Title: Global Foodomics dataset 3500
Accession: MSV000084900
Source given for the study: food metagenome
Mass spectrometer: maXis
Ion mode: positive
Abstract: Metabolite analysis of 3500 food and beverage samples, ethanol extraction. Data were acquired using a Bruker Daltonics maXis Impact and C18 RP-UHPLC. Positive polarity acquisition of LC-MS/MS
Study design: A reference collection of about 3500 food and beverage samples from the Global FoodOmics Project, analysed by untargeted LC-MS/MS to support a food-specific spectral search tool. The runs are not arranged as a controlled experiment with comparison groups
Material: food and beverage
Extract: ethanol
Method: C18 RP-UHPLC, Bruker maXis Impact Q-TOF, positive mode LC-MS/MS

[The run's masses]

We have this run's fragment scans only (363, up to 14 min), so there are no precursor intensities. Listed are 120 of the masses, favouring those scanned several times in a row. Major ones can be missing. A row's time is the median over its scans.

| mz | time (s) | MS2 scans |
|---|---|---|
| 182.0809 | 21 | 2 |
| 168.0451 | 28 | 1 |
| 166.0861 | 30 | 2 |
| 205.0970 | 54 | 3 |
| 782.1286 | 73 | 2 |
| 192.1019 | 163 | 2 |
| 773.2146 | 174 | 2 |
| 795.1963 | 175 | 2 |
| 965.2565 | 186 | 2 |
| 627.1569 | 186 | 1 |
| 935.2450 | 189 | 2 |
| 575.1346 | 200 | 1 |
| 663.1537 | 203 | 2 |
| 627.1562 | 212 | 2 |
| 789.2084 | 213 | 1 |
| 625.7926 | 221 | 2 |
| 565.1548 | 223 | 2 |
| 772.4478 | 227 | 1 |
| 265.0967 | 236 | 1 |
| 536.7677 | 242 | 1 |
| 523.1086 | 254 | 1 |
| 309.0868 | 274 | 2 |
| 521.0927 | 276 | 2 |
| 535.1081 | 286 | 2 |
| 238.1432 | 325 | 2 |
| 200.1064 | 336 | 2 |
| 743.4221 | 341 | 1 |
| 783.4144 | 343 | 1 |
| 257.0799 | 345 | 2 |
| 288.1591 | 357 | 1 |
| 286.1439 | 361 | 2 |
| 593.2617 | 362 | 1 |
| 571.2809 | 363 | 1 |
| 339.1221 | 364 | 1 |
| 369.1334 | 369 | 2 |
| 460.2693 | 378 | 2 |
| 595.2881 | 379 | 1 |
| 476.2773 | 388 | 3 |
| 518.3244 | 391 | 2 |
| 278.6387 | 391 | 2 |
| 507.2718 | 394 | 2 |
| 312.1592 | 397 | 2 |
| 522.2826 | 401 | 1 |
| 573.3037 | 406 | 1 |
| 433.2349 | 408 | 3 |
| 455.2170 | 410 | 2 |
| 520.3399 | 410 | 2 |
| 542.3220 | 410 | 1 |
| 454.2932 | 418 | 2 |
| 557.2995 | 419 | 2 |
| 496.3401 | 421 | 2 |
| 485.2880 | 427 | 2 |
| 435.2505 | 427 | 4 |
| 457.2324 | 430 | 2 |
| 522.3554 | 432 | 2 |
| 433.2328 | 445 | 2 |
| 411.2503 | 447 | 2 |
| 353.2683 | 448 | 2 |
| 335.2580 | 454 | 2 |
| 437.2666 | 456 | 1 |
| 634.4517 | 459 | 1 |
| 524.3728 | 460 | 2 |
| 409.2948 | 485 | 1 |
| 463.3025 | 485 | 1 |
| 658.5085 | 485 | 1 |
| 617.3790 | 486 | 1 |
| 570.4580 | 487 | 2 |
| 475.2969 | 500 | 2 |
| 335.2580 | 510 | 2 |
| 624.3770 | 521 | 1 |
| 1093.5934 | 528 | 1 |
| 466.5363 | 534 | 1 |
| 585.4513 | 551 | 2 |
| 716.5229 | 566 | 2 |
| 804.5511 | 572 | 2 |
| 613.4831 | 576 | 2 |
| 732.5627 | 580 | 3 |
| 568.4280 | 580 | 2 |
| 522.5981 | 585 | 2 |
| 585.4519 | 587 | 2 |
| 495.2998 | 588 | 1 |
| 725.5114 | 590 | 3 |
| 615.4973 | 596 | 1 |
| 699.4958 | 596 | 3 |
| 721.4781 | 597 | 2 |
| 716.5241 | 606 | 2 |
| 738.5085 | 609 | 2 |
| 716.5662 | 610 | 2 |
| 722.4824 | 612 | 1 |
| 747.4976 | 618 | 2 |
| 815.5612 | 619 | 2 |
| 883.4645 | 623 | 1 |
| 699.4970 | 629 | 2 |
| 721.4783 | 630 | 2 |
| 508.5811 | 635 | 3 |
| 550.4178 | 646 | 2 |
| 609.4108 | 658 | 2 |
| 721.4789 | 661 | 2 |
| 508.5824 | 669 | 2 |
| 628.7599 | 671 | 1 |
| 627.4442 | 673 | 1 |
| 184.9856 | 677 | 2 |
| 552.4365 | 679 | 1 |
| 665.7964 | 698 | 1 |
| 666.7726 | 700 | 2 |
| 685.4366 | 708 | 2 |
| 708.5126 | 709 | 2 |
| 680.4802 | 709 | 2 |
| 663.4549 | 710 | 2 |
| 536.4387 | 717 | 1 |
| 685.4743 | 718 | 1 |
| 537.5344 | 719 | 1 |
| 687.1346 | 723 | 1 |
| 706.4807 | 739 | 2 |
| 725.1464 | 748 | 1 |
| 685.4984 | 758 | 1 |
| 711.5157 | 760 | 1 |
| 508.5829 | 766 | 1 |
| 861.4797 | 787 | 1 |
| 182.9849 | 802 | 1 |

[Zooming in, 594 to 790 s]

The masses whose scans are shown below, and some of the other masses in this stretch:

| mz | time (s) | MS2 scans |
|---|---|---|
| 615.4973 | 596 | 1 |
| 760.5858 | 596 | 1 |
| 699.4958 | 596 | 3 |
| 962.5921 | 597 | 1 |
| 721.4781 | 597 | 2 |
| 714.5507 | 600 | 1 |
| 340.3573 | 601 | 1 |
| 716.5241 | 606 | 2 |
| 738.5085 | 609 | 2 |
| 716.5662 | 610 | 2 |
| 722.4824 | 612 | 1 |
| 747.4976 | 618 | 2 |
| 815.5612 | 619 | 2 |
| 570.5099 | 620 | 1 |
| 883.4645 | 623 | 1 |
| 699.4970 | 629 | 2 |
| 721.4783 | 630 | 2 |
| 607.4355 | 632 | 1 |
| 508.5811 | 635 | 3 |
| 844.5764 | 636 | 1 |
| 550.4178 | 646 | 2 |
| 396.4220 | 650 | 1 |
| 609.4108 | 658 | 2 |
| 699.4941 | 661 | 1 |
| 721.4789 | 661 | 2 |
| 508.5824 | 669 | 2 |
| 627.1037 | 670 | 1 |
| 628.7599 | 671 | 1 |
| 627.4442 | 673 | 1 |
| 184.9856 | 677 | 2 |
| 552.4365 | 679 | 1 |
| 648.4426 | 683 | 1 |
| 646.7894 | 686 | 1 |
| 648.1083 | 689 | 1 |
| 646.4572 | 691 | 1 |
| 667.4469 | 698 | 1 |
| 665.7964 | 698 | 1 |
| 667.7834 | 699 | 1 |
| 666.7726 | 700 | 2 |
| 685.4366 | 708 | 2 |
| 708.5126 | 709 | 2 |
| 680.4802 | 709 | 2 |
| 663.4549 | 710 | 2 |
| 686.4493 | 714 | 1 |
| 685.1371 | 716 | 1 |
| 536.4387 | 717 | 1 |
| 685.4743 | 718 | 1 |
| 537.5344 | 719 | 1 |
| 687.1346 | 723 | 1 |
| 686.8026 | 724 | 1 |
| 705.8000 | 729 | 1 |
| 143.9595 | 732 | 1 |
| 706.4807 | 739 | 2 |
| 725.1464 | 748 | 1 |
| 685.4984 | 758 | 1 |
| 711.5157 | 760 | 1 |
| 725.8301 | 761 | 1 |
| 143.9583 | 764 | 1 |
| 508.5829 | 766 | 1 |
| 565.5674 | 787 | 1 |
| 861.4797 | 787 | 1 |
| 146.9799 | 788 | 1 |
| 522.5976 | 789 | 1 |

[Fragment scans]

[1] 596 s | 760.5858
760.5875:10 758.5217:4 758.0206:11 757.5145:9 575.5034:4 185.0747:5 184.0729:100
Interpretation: Lipid: PC 34:1 (C42H82NO8P, [M+H]+).
Peak formulas, by exact mass:
- 760.5875 precursor
- 575.5034 C37H67O4+
- 184.0729 C5H15NO4P+

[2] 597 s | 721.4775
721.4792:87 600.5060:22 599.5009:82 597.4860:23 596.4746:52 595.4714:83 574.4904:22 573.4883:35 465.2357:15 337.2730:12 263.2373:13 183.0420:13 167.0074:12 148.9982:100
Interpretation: CCC=CCC=CCC=CCCCCCCCC(=O)OC(COC(=O)CCCCCCCCCCCCCCC)COP(=O)(O)OCC or a close isomer (C39H71O8P, [M+Na]+). Estimated probability 0.92. Class: Glycerophospholipids.
Peak formulas, by exact mass:
- 721.4792 precursor
- 599.5009 C37H68NaO4+ (C2H3O4P lost)
- 597.4860 C37H66NaO4+ (C2H5O4P lost)
- 465.2357 C23H39NaO6P+
- 263.2373 C18H31O+
- 167.0074 C2H9NaO5P+
- 148.9982 C2H7NaO4P+
Possible structures for C39H71O8P [M+Na]+ (probability):
- 0.26 CCC=CCC=CCC=CCCCCCCCC(=O)OC(COC(=O)CCCCCCCCCCCCCCC)COP(=O)(O)OCC
- 0.04 CCCC=CCC=CCCCCCCCC(=O)OC(COC(=O)CCCCCCCC=CCCCCCCCC)COP(=O)(O)OCC
- 0.03 CCC=CCC=CCC=CCCCCCCCCCC(=O)OC(COC(=O)CCCCCCCCCCCCC)COP(=O)(O)OCC
- 0.67 none of these

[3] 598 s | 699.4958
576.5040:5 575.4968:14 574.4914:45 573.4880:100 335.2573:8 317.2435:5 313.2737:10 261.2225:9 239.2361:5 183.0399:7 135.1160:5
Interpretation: Comes out with scan 2, and together they fit one molecule, C39H71O8P, as [M+Na]+ there and [M+H]+ here. [M+H]+ of C39H71O8P; a weak lead is CCC=CCC=CCC=CCCCCCCCC(=O)OC(COC(=O)CCCCCCCCCCCCCCC)COP(=O)(O)OCC or something close to it. Estimated probability 0.68. Class: Glycerophospholipids.
Peak formulas, by exact mass:
- 573.4880 C37H65O4+ (C2H7O4P lost)
- 335.2573 C21H35O3+
- 313.2737 C19H37O3+
- 261.2225 C18H29O+
- 239.2361 C16H31O+
- 135.1160 C10H15+

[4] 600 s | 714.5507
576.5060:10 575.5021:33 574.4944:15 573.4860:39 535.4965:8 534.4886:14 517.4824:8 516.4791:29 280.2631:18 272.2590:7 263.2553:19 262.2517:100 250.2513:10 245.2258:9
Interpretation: Tentatively the lipid HexCer 34:2;O3 (C40H75NO9, [M+H]+). Estimated probability 0.52.
Peak formulas, by exact mass:
- 575.5021 C37H67O4+ (C3H9NO5 lost)
- 574.4944 C37H66O4+•
- 573.4860 C37H65O4+
- 534.4886 C34H64NO3+ (C6H12O6 lost)
- 516.4791 C34H62NO2+ (C6H14O7 lost)
- 280.2631 C18H34NO+
- 272.2590 C16H34NO2+
- 262.2517 C18H32N+
- 250.2513 C17H32N+
- 245.2258 C18H29+

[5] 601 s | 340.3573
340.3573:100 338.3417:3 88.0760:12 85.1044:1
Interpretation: Likely formula C22H45NO ([M+H]+, ion C22H46NO+). Estimated probability 0.99.
Peak formulas, by exact mass:
- 340.3573 precursor
- 88.0760 C4H10NO+
Possible structures for C22H45NO [M+H]+ (probability):
- 0.06 N-octadecylbutanamide, CCCCCCCCCCCCCCCCCCNC(=O)CCC
- 0.04 2-methyl-N-octadecylpropanamide, CCCCCCCCCCCCCCCCCCNC(=O)C(C)C
- 0.03 4-octadecylmorpholine, CCCCCCCCCCCCCCCCCCN1CCOCC1
- 0.87 none of these

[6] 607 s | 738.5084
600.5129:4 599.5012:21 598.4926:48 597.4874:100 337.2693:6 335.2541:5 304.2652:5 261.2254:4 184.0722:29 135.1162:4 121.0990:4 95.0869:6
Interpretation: Ion formula C41H73NO8P+; adduct and structure open. Estimated probability 1.00. Class: Glycerophospholipids.
Peak formulas, by exact mass:
- 599.5012 C39H67O4+ (C2H6NO4P lost)
- 597.4874 C39H65O4+ (C2H8NO4P lost)
- 304.2652 C20H34NO+
- 184.0722 C5H15NO4P+
- 135.1162 C10H15+

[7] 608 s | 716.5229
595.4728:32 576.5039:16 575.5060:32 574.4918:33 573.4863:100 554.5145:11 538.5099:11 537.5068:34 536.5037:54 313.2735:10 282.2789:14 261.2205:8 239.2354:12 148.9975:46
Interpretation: Lipid: PE 34:2 (C39H74NO8P, [M+H]+). Sum composition; the individual chains are not resolved.
Peak formulas, by exact mass:
- 575.5060 C37H67O4+ (C2H8NO4P lost)
- 573.4863 C37H65O4+
- 554.5145 C34H68NO4+ (C5H7O4P lost)
- 537.5068 C38H65O+
- 536.5037 C34H66NO3+ (C5H9O5P lost)
- 313.2735 C19H37O3+
- 282.2789 C18H36NO+
- 261.2205 C18H29O+
- 239.2354 C16H31O+

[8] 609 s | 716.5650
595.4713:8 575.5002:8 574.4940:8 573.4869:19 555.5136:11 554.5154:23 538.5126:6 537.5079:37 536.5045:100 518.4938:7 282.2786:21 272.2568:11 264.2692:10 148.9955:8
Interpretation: Likely formula C40H77NO9 ([M+H]+, ion C40H78NO9+). Estimated probability 0.97. Class: Sphingolipids.
Peak formulas, by exact mass:
- 575.5002 C37H67O4+
- 573.4869 C37H65O4+
- 555.5136 C38H67O2+
- 554.5154 C34H68NO4+ (C6H10O5 lost)
- 536.5045 C34H66NO3+ (C6H12O6 lost)
- 518.4938 C34H64NO2+ (C6H14O7 lost)
- 282.2786 C18H36NO+
- 272.2568 C16H34NO2+
- 264.2692 C18H34N+

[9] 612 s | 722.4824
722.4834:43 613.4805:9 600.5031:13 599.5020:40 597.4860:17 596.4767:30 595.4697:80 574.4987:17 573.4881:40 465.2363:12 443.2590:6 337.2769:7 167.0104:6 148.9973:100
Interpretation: Likely formula C39H71O8P ([M+Na]+, ion C39H71NaO8P+). What was isolated is the M+1 isotope of that ion. Estimated probability 0.75.

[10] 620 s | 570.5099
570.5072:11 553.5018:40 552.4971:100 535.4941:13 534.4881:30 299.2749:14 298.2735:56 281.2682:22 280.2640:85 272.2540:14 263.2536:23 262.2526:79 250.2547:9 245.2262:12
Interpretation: Likely formula C34H67NO5 ([M+H]+, ion C34H68NO5+). Estimated probability 0.99.
Peak formulas, by exact mass:
- 570.5072 precursor
- 552.4971 C34H66NO4+ (H2O lost)
- 534.4881 C34H64NO3+ (2 H2O lost)
- 298.2735 C18H36NO2+
- 280.2640 C18H34NO+
- 262.2526 C18H32N+
- 250.2547 C17H32N+
- 245.2262 C18H29+

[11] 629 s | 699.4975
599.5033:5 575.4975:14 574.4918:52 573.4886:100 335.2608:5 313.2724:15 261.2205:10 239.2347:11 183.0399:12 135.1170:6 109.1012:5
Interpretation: [M+H]+ of C39H71O8P; a weak lead is CCC=CCC=CCC=CCCCCCCCC(=O)OC(COC(=O)CCCCCCCCCCCCCCC)COP(=O)(O)OCC or something close to it. Estimated probability 0.68. Class: Glycerophospholipids.
Peak formulas, by exact mass:
- 599.5033 C39H67O4+
- 574.4918 C37H66O4+•
- 573.4886 C37H65O4+ (C2H7O4P lost)
- 313.2724 C19H37O3+
- 261.2205 C18H29O+
- 135.1170 C10H15+
- 109.1012 C8H13+

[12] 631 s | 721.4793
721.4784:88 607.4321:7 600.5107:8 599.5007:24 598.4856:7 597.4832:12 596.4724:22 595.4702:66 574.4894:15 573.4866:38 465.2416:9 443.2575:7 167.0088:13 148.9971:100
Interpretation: Appears at about the same time as scan 11, and together they fit one molecule, C39H71O8P, as [M+H]+ there and [M+Na]+ here. The ion is then C39H71NaO8P+.
Peak formulas, by exact mass:
- 721.4784 precursor
- 599.5007 C37H68NaO4+ (C2H3O4P lost)
- 597.4832 C37H66NaO4+ (C2H5O4P lost)
- 443.2575 C23H40O6P+
- 167.0088 C2H9NaO5P+
- 148.9971 C2H7NaO4P+

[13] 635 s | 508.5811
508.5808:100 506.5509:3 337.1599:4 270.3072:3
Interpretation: Ion formula C35H74N+; adduct and structure open. This scan alone may not settle the call.

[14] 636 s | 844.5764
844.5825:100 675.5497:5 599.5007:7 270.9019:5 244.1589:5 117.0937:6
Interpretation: Tentative composition C47H84NNaO8P+.

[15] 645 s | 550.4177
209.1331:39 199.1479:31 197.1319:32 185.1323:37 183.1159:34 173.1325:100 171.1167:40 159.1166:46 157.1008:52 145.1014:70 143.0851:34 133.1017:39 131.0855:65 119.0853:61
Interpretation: Small ions: 173.1325 C13H17+, 171.1167 C13H15+, 159.1166 C12H15+, 157.1008 C12H13+, 145.1014 C11H13+, 143.0851 C11H11+, 133.1017 C10H13+, 131.0855 C10H11+, 119.0853 C9H11+.

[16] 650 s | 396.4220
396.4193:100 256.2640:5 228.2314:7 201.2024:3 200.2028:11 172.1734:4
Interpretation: Ion formula C26H54NO+; adduct and structure open. This scan alone may not settle the call.

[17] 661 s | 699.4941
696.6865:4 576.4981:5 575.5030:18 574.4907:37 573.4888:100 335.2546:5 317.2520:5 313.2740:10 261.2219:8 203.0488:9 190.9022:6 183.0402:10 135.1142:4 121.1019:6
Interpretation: [M+H]+ of C39H71O8P; a weak lead is CCC=CCC=CCC=CCCCCCCCC(=O)OC(COC(=O)CCCCCCCCCCCCCCC)COP(=O)(O)OCC or something close to it. Estimated probability 0.67. Class: Glycerophospholipids.
Peak formulas, by exact mass:
- 575.5030 C37H67O4+ (C2H5O4P lost)
- 573.4888 C37H65O4+ (C2H7O4P lost)
- 313.2740 C19H37O3+
- 261.2219 C18H29O+
- 121.1019 C9H13+

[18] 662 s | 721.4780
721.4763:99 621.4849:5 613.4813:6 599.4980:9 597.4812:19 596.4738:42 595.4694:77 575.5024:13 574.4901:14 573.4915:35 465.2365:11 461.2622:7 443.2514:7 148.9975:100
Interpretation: Comes out with scan 17, and together they fit one molecule, C39H71O8P, as [M+H]+ there and [M+Na]+ here. That would make the ion C39H71NaO8P+.
Peak formulas, by exact mass:
- 721.4763 precursor
- 599.4980 C37H68NaO4+ (C2H3O4P lost)
- 573.4915 C37H65O4+ (C2H6NaO4P lost)
- 465.2365 C23H39NaO6P+
- 461.2622 C21H43NaO7P+
- 443.2514 C21H41NaO6P+
- 148.9975 C2H7NaO4P+

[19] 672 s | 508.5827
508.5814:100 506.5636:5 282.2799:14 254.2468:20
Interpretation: Tentative composition C35H74N+. This scan alone may not settle the call.

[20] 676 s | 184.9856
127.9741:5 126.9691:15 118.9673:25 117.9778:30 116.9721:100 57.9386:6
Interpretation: Reads as inorganic or metal-containing ion. Estimated probability 0.80.

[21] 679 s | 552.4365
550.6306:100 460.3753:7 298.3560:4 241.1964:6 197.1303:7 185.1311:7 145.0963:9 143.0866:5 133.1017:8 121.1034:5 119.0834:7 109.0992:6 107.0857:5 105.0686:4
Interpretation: Small ions: 145.0963 C6H13N2O2+, 133.1017 C10H13+.

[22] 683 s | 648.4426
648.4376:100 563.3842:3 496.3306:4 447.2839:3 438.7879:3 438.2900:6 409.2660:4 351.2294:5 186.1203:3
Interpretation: Tentative composition C39H63NNaO3S+. This scan alone may not settle the call. Estimated probability 0.70.
Peak formulas, by exact mass:
- 648.4376 precursor
- 447.2839 C28H40NaO3+
- 438.2900 C27H43NaOS+•
- 409.2660 C23H39NO3S+•

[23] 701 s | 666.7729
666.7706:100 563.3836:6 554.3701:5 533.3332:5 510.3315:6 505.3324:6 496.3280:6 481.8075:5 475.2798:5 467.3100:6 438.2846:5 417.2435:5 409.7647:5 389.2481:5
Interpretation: Reads as inorganic or metal-containing ion. This scan alone may not settle the call. Estimated probability 0.74.

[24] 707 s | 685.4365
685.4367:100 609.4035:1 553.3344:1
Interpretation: Tentative composition C42H63NaO4P+. Another ion of the same compound would help confirm this.

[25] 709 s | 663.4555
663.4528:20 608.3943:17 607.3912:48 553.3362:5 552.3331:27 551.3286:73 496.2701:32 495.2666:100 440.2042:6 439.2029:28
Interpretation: Tris(2,4-di-tert-butylphenyl)phosphate, C42H63O4P, [M+H]+, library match (level 2). SMILES CC(C)(C)c1ccc(OP(=O)(Oc2ccc(C(C)(C)C)cc2C(C)(C)C)Oc2ccc(C(C)(C)C)cc2C(C)(C)C)c(C(C)(C)C)c1. (Organic acids and derivatives / Organic phosphoric acids and derivatives).
Peak formulas, by exact mass:
- 663.4528 precursor
- 607.3912 C38H56O4P+ (C4H8 lost)
- 551.3286 C34H48O4P+ (C8H16 lost)
- 495.2666 C30H40O4P+ (C12H24 lost)
- 439.2029 C26H32O4P+

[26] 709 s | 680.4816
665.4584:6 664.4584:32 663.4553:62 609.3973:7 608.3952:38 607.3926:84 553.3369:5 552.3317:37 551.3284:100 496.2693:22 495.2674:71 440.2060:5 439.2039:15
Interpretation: Elutes with scan 25, and the two masses fit one molecule, C42H63O4P, as [M+H]+ there and [M+NH4]+ here. Likely Tris(2,4-di-tert-butylphenyl)phosphate, CC(C)(C)c1ccc(OP(=O)(Oc2ccc(C(C)(C)C)cc2C(C)(C)C)Oc2ccc(C(C)(C)C)cc2C(C)(C)C)c(C(C)(C)C)c1 (C42H63O4P, [M+NH4]+). Estimated probability 0.80. Class: Organic phosphoric acids and derivatives.
Peak formulas, by exact mass:
- 664.4584 C42H65O4P+•
- 663.4553 C42H64O4P+ (NH3 lost)
- 607.3926 C38H56O4P+ (C4H11N lost)
- 551.3284 C34H48O4P+ (C8H19N lost)
- 495.2674 C30H40O4P+ (C12H27N lost)
- 439.2039 C26H32O4P+
Possible structures for C42H63O4P [M+NH4]+ (probability):
- 0.80 Tris(2,4-di-tert-butylphenyl)phosphate, CC(C)(C)c1ccc(OP(=O)(Oc2ccc(C(C)(C)C)cc2C(C)(C)C)Oc2ccc(C(C)(C)C)cc2C(C)(C)C)c(C(C)(C)C)c1
- 0.20 none of these

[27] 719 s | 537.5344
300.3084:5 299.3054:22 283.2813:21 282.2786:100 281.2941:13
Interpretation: [M+H]+ of C34H68N2O2; a weak lead is N-[2-(hexadecanoylamino)ethyl]hexadecanamide, CCCCCCCCCCCCCCCC(=O)NCCNC(=O)CCCCCCCCCCCCCCC or something close to it. Estimated probability 0.68. Class: Fatty Acyls.
Peak formulas, by exact mass:
- 299.3054 C18H39N2O+
- 282.2786 C18H36NO+
- 281.2941 C18H37N2+

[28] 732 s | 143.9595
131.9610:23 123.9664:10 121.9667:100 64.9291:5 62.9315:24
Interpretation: Reads as inorganic or metal-containing ion. Estimated probability 0.80.

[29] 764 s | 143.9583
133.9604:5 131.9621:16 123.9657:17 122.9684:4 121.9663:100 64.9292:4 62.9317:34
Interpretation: Reads as inorganic or metal-containing ion. Estimated probability 0.80.

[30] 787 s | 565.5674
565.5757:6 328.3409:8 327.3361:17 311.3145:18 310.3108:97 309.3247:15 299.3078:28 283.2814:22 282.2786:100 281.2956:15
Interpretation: [M+H]+ of C36H72N2O2; a weak lead is N-[2-(hexadecanoylamino)ethyl]octadecanamide, CCCCCCCCCCCCCCCCCC(=O)NCCNC(=O)CCCCCCCCCCCCCCC or something close to it. Estimated probability 0.55. Class: Fatty Acyls.
Peak formulas, by exact mass:
- 327.3361 C20H43N2O+
- 310.3108 C20H40NO+
- 309.3247 C20H41N2+
- 299.3078 C18H39N2O+
- 282.2786 C18H36NO+
- 281.2956 C18H37N2+

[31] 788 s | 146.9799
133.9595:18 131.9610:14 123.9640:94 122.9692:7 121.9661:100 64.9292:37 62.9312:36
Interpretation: Reads as inorganic or metal-containing ion. Estimated probability 0.80.

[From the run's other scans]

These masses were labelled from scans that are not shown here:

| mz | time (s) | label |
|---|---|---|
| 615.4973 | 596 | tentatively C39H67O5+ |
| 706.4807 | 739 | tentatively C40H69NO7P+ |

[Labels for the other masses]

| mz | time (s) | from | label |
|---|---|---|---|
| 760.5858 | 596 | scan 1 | PC 34:1, C42H82NO8P [M+H]+ |
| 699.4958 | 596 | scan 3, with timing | probably [M+H]+ of the molecule that gives 721.4781 (C39H71O8P) |
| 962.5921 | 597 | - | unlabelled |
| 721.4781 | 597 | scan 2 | CCC=CCC=CCC=CCCCCCCCC(=O)OC(COC(=O)CCCCCCCCCCCCCCC)COP(=O)(O)OCC or an isomer, C39H71O8P [M+Na]+ |
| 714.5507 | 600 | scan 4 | tentatively HexCer 34:2;O3, C40H75NO9 [M+H]+ |
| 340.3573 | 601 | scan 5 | probably C22H45NO [M+H]+ |
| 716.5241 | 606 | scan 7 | PE 34:2, C39H74NO8P [M+H]+ |
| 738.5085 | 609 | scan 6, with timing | C41H73NO8P+, though it may just be [M+Na]+ of the molecule that gives 716.5241 (PE 34:2) |
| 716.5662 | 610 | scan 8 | probably C40H77NO9 [M+H]+ |
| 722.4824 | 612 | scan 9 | perhaps an isotope peak of C39H71NaO8P+ |
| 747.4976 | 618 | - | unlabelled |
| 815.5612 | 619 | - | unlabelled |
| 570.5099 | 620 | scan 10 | probably C34H67NO5 [M+H]+ |
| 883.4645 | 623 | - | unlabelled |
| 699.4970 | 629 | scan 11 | tentatively CCC=CCC=CCC=CCCCCCCCC(=O)OC(COC(=O)CCCCCCCCCCCCCCC)COP(=O)(O)OCC or an isomer, C39H71O8P [M+H]+ |
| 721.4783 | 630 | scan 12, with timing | probably [M+Na]+ of the molecule that gives 699.4970 (C39H71O8P) |
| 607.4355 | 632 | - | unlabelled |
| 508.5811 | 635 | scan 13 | probably C35H74N+ |
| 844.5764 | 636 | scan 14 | tentatively C47H84NNaO8P+ |
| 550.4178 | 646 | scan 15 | unlabelled |
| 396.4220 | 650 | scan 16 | probably C26H54NO+ |
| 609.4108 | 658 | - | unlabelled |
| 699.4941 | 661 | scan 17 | tentatively CCC=CCC=CCC=CCCCCCCCC(=O)OC(COC(=O)CCCCCCCCCCCCCCC)COP(=O)(O)OCC or an isomer, C39H71O8P [M+H]+ |
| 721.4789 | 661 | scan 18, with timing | probably [M+Na]+ of the molecule that gives 699.4941 (C39H71O8P) |
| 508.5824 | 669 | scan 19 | tentatively C35H74N+ |
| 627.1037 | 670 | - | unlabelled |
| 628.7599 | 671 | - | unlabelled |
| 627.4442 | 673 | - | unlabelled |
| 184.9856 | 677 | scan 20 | probably an inorganic or metal-containing ion |
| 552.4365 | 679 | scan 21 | unlabelled |
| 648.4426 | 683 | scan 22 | tentatively C39H63NNaO3S+ |
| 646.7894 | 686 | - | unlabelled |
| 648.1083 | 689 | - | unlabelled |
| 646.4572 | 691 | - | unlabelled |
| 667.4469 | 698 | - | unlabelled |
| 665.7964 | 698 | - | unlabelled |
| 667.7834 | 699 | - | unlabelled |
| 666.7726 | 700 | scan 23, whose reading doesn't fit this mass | unlabelled |
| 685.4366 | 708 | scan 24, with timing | probably [M+Na]+ of the molecule that gives 663.4549 (putatively Tris(2,4-di-tert-butylphenyl)phosphate), usually a lab contaminant |
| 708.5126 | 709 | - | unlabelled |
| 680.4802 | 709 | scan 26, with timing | probably [M+NH4]+ of the molecule that gives 663.4549 (putatively Tris(2,4-di-tert-butylphenyl)phosphate), usually a lab contaminant |
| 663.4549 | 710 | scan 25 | putatively Tris(2,4-di-tert-butylphenyl)phosphate, C42H63O4P [M+H]+, usually a lab contaminant |
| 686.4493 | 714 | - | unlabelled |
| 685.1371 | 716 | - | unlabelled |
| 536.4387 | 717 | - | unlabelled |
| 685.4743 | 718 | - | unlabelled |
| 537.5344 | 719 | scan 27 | tentatively N-[2-(hexadecanoylamino)ethyl]hexadecanamide or an isomer, C34H68N2O2 [M+H]+, usually a lab contaminant |
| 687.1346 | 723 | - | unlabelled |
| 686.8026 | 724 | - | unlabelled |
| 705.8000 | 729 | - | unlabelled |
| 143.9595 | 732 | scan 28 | probably an inorganic or metal-containing ion |
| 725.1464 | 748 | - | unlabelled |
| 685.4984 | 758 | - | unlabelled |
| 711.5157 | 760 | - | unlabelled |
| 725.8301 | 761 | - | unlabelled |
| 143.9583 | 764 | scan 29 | probably an inorganic or metal-containing ion |
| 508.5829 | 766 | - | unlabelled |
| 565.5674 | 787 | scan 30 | tentatively N-[2-(hexadecanoylamino)ethyl]octadecanamide or an isomer, C36H72N2O2 [M+H]+, usually a lab contaminant |
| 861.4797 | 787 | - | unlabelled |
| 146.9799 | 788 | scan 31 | probably an inorganic or metal-containing ion |
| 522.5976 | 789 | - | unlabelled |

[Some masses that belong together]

- At 597 s, 2 masses probably come from one molecule, CCC=CCC=CCC=CCCCCCCCC(=O)OC(COC(=O)CCCCCCCCCCCCCCC)COP(=O)(O)OCC or an isomer (C39H71O8P): 721.4781 [M+Na]+ and 699.4958 [M+H]+.
- At 629 s, 2 masses probably come from one molecule, tentatively CCC=CCC=CCC=CCCCCCCCC(=O)OC(COC(=O)CCCCCCCCCCCCCCC)COP(=O)(O)OCC or an isomer (C39H71O8P): 699.4970 [M+H]+ and 721.4783 [M+Na]+.
- At 661 s, 2 masses probably come from one molecule, tentatively CCC=CCC=CCC=CCCCCCCCC(=O)OC(COC(=O)CCCCCCCCCCCCCCC)COP(=O)(O)OCC or an isomer (C39H71O8P): 699.4941 [M+H]+ and 721.4789 [M+Na]+.
- At 710 s, 3 masses probably come from one molecule, putatively Tris(2,4-di-tert-butylphenyl)phosphate (C42H63O4P), usually a lab contaminant: 663.4549 [M+H]+, 685.4366 [M+Na]+ and 680.4802 [M+NH4]+.